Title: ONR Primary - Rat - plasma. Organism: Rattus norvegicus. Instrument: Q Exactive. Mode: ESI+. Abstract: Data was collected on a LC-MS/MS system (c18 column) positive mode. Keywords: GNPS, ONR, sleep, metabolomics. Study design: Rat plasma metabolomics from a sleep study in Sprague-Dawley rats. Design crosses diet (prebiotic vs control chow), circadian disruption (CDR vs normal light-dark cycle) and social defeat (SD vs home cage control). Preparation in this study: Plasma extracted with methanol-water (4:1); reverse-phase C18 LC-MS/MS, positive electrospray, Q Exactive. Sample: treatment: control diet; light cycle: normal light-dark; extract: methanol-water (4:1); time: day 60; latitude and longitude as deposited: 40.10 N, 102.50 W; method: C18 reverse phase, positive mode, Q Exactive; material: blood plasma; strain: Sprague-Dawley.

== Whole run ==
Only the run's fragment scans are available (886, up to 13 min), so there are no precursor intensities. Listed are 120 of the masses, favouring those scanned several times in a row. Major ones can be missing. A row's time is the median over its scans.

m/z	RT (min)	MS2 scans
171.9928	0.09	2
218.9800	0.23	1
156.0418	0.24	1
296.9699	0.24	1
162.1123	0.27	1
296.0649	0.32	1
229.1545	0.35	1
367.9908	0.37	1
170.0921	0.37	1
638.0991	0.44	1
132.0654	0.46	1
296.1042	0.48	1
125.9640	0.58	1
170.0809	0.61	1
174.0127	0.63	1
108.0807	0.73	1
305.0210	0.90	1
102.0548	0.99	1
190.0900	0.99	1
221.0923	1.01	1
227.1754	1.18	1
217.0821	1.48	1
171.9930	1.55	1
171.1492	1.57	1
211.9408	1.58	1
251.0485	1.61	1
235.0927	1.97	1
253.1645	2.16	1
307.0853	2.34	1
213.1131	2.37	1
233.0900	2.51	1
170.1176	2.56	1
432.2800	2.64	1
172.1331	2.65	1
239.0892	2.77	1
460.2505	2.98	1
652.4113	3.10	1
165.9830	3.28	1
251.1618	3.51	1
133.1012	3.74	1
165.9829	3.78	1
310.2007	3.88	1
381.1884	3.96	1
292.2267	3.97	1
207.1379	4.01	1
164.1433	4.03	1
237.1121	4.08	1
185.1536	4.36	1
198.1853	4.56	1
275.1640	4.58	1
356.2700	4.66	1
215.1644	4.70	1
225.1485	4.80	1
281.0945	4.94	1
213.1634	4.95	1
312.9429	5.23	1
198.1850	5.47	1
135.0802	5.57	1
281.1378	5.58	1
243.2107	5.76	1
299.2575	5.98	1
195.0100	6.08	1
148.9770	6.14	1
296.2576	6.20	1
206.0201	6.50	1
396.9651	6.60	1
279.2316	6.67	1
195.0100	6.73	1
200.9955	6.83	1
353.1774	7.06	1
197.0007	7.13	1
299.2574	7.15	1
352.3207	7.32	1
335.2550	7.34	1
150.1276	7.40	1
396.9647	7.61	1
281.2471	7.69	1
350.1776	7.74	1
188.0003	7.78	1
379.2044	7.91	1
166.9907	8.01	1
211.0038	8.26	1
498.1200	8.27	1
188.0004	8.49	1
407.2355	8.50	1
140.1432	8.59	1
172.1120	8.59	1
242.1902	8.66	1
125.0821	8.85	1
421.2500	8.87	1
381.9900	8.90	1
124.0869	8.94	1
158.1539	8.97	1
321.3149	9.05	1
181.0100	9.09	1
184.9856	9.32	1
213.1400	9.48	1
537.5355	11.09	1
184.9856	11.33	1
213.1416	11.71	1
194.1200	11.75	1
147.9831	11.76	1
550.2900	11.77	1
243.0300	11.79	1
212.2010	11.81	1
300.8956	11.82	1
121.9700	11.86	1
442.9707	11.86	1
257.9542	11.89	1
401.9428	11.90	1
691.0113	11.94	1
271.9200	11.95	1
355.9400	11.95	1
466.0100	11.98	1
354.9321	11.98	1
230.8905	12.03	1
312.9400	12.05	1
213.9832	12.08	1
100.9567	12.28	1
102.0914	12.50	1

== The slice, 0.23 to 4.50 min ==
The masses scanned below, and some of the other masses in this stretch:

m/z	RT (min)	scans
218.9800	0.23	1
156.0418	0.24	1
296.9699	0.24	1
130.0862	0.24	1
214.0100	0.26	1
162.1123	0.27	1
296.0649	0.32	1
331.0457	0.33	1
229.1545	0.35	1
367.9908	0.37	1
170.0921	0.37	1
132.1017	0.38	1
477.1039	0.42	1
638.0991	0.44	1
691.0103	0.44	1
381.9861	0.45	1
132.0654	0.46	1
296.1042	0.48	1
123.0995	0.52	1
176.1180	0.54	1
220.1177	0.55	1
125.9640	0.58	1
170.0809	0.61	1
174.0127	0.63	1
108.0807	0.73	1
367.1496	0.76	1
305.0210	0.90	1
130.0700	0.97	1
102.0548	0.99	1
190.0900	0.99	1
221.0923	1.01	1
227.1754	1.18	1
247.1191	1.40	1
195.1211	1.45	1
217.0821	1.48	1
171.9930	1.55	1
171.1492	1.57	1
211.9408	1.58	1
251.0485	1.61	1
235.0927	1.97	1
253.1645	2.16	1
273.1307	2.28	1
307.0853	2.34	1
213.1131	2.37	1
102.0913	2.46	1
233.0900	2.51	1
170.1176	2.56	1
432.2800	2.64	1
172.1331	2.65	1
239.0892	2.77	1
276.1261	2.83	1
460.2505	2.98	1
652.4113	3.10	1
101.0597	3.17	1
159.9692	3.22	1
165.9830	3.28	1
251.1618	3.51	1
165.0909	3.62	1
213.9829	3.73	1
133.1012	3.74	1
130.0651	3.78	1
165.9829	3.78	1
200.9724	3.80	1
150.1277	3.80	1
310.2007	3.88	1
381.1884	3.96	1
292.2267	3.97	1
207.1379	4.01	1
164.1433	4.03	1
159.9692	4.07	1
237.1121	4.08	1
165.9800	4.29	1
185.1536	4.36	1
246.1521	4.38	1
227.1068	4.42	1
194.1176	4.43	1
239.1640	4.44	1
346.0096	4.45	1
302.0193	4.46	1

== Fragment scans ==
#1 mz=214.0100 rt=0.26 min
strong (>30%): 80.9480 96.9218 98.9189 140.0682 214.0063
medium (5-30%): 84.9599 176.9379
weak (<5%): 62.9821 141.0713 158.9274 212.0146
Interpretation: Reads as inorganic or metal-containing ion.

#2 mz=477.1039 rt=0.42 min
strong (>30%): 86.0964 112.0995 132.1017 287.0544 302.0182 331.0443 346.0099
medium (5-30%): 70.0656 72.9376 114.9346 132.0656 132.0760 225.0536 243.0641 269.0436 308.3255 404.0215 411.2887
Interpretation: No annotation.

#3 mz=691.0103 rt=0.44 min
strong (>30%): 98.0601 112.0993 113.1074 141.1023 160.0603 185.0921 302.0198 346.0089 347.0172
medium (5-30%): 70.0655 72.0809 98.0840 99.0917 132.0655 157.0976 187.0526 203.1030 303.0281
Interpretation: Possibly a dimer of the ion at 346.0089.

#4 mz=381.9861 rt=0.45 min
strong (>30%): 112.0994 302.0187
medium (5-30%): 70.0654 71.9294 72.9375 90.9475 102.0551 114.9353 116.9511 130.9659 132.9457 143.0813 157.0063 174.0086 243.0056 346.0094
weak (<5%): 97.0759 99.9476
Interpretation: Mass differences fit HCl to 346.0094.

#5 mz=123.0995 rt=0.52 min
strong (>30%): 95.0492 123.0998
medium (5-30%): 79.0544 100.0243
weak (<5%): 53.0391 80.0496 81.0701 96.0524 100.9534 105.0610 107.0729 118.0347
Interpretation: The ion is C8H12N+. What was isolated is the M+1 isotope of that ion.

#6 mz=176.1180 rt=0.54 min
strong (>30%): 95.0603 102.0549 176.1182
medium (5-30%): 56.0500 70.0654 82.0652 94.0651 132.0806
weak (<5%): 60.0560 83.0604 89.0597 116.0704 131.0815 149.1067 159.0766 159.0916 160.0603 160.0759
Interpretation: Ion C10H14N3+, likely [M+H]+ of C10H13N3; structure open.

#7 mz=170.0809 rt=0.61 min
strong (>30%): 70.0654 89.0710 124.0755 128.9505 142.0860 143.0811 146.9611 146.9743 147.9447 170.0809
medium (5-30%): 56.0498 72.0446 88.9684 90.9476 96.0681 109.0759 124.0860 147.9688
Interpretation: Mass differences fit CO to 142.0860, CH2O2 to 124.0755. Ion C8H12NO3+, likely [M+H]+ of C8H11NO3; structure open.

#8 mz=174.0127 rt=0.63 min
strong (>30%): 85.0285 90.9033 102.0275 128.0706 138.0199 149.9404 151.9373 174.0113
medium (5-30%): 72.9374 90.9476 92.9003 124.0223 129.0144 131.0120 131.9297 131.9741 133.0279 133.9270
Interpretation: Unassigned.

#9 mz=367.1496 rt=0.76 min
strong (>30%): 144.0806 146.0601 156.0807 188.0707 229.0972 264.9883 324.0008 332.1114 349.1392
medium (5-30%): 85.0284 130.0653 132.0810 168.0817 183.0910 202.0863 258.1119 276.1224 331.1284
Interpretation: Mass differences fit H2O to 349.1392. [M+H]+ of C17H22N2O7; probably 1-beta-D-Glucopyranosyl-L-tryptophan, NC(Cc1cn(C2OC(CO)C(O)C(O)C2O)c2ccccc12)C(=O)O or a near isomer.

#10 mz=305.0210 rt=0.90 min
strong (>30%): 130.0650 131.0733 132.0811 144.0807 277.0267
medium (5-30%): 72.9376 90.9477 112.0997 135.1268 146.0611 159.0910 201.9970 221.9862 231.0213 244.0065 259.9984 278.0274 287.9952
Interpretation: Mass differences fit NH3 to 287.9952, CO to 277.0267, C2H2O3 to 231.0213.

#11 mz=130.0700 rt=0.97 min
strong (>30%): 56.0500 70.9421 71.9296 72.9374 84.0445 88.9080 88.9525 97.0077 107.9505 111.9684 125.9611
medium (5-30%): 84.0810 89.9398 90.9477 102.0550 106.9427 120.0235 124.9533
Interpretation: Unassigned.

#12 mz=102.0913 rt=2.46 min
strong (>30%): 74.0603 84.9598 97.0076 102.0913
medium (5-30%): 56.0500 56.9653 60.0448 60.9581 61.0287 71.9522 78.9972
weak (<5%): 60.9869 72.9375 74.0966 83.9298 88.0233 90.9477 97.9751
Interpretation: Mass differences fit C2H4 to 74.0603, C3H6 to 60.0448, C2H6O to 56.0500. The ion is C5H12NO+. Some main peaks are unassigned, so the spectrum may be mixed.

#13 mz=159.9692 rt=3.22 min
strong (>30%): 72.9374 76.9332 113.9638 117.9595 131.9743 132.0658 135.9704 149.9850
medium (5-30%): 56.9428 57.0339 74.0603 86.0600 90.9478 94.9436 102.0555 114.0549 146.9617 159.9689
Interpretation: Reads as inorganic or metal-containing ion.

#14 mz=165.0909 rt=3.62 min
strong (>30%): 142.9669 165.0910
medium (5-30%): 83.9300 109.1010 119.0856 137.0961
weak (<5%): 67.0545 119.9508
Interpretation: Mass differences fit CO to 137.0961. Ion C10H13O2+, likely [M+H]+ of C10H12O2; structure open.

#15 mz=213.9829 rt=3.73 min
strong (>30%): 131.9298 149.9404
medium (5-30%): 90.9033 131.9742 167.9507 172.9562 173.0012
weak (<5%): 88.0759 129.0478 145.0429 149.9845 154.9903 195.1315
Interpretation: Reads as inorganic or metal-containing ion.

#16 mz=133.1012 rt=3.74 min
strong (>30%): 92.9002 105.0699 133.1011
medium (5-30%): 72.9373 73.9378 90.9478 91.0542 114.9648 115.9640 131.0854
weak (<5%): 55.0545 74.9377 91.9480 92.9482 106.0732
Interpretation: Mass differences fit C2H4 to 105.0699, C3H6 to 91.0542. Ion C10H13+, likely [M+H-H2O]+ of C10H14O; structure open. This scan alone may not settle the call.
Structure candidates for C10H14O [M+H-H2O]+, most likely first: Perillaldehyde, C=C(C)C1CC=C(C=O)CC1, p=7%; p-Cymen-8-ol, Cc1ccc(C(C)(C)O)cc1, p=4%; something else, p=89%

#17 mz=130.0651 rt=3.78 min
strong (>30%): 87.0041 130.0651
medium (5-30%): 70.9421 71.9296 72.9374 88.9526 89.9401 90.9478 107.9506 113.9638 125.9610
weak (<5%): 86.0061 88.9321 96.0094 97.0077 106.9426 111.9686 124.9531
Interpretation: Tentative composition C9H8N+. This spectrum alone may not be enough to confirm it.

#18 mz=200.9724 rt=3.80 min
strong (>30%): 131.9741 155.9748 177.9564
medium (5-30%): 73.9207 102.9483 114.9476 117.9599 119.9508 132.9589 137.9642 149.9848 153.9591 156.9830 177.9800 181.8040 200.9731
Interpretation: Reads as inorganic or metal-containing ion.

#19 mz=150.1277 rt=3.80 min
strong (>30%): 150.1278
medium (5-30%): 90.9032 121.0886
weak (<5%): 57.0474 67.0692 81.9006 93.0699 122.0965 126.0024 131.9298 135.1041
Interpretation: Mass differences fit C2H4 to 122.0965. The ion is C10H16N+.

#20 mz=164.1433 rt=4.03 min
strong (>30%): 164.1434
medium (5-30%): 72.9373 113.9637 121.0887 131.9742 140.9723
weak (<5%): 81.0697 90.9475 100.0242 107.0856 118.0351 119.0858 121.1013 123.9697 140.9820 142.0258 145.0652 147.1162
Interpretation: Mass differences fit NH3 to 147.1162. Tentative composition C11H18N+. This spectrum alone may not be enough to confirm it.

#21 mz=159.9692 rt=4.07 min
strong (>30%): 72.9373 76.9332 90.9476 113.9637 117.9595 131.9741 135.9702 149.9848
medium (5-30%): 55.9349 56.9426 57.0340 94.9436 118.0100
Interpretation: Reads as inorganic or metal-containing ion.

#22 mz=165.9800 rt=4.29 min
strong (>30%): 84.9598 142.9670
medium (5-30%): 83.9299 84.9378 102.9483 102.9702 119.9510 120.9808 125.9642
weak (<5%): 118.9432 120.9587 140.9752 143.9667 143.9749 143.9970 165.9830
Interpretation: Reads as inorganic or metal-containing ion.

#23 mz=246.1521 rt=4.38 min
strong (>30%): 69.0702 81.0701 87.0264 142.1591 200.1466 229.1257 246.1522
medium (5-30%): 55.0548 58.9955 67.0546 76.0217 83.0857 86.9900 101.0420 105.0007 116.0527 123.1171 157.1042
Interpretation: Mass differences fit NH3 to 229.1257, CH2O2 to 200.1466. Likely 2-octyl-1,3-thiazolidine-4-carboxylic acid, CCCCCCCCC1NC(C(=O)O)CS1 (C12H23NO2S, [M+H]+).
Structure candidates for C12H23NO2S [M+H]+, most likely first: 2-octyl-1,3-thiazolidine-4-carboxylic acid, CCCCCCCCC1NC(C(=O)O)CS1, p=70%; something else, p=30%

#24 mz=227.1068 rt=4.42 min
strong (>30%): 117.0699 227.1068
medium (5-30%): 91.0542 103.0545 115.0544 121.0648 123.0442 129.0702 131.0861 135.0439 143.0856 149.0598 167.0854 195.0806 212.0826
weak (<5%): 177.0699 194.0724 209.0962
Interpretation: Mass differences fit H2O to 209.0962, CH4O to 195.0806, C2H4O2 to 167.0854, C6H6 to 149.0598. Tentatively Pinosylvin methyl ether, COc1cc(O)cc(C=Cc2ccccc2)c1 (C15H14O2, [M+H]+). Likely class: Stilbenes.
Structure candidates for C15H14O2 [M+H]+, most likely first: Pinosylvin methyl ether, COc1cc(O)cc(C=Cc2ccccc2)c1, p=65%; C=C1C(OC)=CC(=O)C1C=Cc1ccccc1, p=4%; 5-methoxy-2-[(E)-2-phenylethenyl]phenol, COc1ccc(C=Cc2ccccc2)c(O)c1, p=3%; something else, p=28%

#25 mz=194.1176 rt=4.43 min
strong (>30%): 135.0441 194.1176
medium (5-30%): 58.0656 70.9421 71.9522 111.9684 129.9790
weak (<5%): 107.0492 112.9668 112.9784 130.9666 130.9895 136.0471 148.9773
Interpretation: Mass differences fit C3H9N to 135.0441. Tentatively (4-carboxyphenyl)methyl-trimethylazanium, C[N+](C)(C)Cc1ccc(C(=O)O)cc1 (C11H16NO2, [M]+).
Structure candidates for C11H16NO2 [M]+, most likely first: (4-carboxyphenyl)methyl-trimethylazanium, C[N+](C)(C)Cc1ccc(C(=O)O)cc1, p=53%; something else, p=47%

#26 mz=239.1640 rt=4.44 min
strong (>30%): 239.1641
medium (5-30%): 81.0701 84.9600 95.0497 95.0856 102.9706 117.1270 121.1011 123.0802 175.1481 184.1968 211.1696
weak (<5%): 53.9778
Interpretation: Mass differences fit CO to 211.1696, CH2O2 + H2O to 175.1481. Tentative composition C14H23O3+.
Structure candidates for C14H22O3 [M+H]+, most likely first: C=CC1(C)CC(O)C2OC3(CCCCC3)OC21, p=10%; something else, p=90%

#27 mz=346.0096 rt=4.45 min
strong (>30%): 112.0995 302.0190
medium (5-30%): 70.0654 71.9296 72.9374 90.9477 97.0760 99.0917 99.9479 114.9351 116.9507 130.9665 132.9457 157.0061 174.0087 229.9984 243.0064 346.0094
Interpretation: Probably not a sample metabolite as such: iron adduct ion, FeC10H14N2O8+.

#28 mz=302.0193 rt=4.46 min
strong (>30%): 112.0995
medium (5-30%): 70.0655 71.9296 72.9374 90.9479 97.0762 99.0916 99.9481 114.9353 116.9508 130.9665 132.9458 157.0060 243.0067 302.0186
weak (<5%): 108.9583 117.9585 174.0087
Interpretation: Not annotated.

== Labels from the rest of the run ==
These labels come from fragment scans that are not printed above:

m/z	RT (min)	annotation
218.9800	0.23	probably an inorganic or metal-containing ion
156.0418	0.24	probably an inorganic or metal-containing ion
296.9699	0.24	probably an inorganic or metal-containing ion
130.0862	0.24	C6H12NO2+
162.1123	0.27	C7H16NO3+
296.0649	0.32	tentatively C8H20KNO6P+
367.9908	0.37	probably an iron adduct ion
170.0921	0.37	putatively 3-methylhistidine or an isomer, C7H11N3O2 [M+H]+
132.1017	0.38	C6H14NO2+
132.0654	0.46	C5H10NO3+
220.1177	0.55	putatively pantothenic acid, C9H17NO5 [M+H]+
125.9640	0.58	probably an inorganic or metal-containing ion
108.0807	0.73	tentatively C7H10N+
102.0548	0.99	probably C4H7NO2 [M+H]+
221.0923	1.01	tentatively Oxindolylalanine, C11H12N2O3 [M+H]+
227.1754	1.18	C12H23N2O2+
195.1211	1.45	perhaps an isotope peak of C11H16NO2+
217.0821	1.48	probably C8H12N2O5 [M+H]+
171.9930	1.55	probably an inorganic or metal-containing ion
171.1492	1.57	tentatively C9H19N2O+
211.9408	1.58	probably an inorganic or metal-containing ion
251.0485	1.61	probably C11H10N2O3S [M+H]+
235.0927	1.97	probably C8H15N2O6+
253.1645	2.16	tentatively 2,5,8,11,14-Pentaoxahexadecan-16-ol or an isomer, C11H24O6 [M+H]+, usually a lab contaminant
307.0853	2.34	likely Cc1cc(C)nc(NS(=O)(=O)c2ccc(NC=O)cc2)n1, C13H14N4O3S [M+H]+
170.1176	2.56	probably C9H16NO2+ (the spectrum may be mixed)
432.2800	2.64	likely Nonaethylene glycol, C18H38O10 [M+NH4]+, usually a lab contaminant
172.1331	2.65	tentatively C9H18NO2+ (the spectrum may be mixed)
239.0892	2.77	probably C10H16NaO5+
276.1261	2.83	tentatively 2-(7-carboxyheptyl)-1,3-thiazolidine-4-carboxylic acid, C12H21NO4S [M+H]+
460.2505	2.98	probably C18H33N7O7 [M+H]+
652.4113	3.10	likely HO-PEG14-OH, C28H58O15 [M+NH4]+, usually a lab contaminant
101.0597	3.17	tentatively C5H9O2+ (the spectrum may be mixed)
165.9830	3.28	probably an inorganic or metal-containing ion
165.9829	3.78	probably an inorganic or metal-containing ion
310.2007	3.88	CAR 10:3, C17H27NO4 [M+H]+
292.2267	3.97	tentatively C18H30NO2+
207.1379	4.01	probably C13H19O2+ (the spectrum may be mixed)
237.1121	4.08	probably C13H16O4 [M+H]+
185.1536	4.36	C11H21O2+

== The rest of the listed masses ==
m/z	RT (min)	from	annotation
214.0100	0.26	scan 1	probably an inorganic or metal-containing ion
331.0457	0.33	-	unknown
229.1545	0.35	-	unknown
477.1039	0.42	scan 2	unknown
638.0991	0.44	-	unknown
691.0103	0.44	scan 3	unknown
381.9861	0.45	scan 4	unknown
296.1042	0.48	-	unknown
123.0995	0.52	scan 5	perhaps an isotope peak of C8H12N+
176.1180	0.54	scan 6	probably C10H13N3 [M+H]+
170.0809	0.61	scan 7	probably C8H11NO3 [M+H]+
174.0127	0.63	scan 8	unknown
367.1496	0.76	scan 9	likely 1-beta-D-Glucopyranosyl-L-tryptophan or an isomer, C17H22N2O7 [M+H]+
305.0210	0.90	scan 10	unknown
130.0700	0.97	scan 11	unknown
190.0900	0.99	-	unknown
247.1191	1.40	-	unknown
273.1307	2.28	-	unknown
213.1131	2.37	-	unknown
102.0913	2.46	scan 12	probably C5H12NO+ (the spectrum may be mixed)
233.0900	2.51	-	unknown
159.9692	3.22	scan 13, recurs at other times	probably an inorganic or metal-containing ion (perhaps background, or a peak's tail)
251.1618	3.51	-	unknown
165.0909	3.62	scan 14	probably C10H12O2 [M+H]+
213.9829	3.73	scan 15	probably an inorganic or metal-containing ion
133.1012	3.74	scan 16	probably C10H14O [M+H-H2O]+
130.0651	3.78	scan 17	tentatively C9H8N+
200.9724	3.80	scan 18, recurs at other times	probably an inorganic or metal-containing ion (perhaps background, or a peak's tail)
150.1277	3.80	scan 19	probably C10H16N+
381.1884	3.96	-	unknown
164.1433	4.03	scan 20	tentatively C11H18N+
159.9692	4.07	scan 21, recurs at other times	probably an inorganic or metal-containing ion (perhaps background, or a peak's tail)
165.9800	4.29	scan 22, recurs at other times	probably an inorganic or metal-containing ion (perhaps background, or a peak's tail)
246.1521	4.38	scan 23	likely 2-octyl-1,3-thiazolidine-4-carboxylic acid, C12H23NO2S [M+H]+
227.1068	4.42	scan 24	tentatively Pinosylvin methyl ether, C15H14O2 [M+H]+
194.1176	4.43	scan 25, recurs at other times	tentatively (4-carboxyphenyl)methyl-trimethylazanium, C11H16NO2 [M]+, usually a lab contaminant (perhaps background, or a peak's tail)
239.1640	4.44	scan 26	tentatively C14H23O3+
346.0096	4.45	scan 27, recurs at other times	probably an iron adduct ion (perhaps background, or a peak's tail)
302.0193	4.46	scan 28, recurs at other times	unknown (perhaps background, or a peak's tail)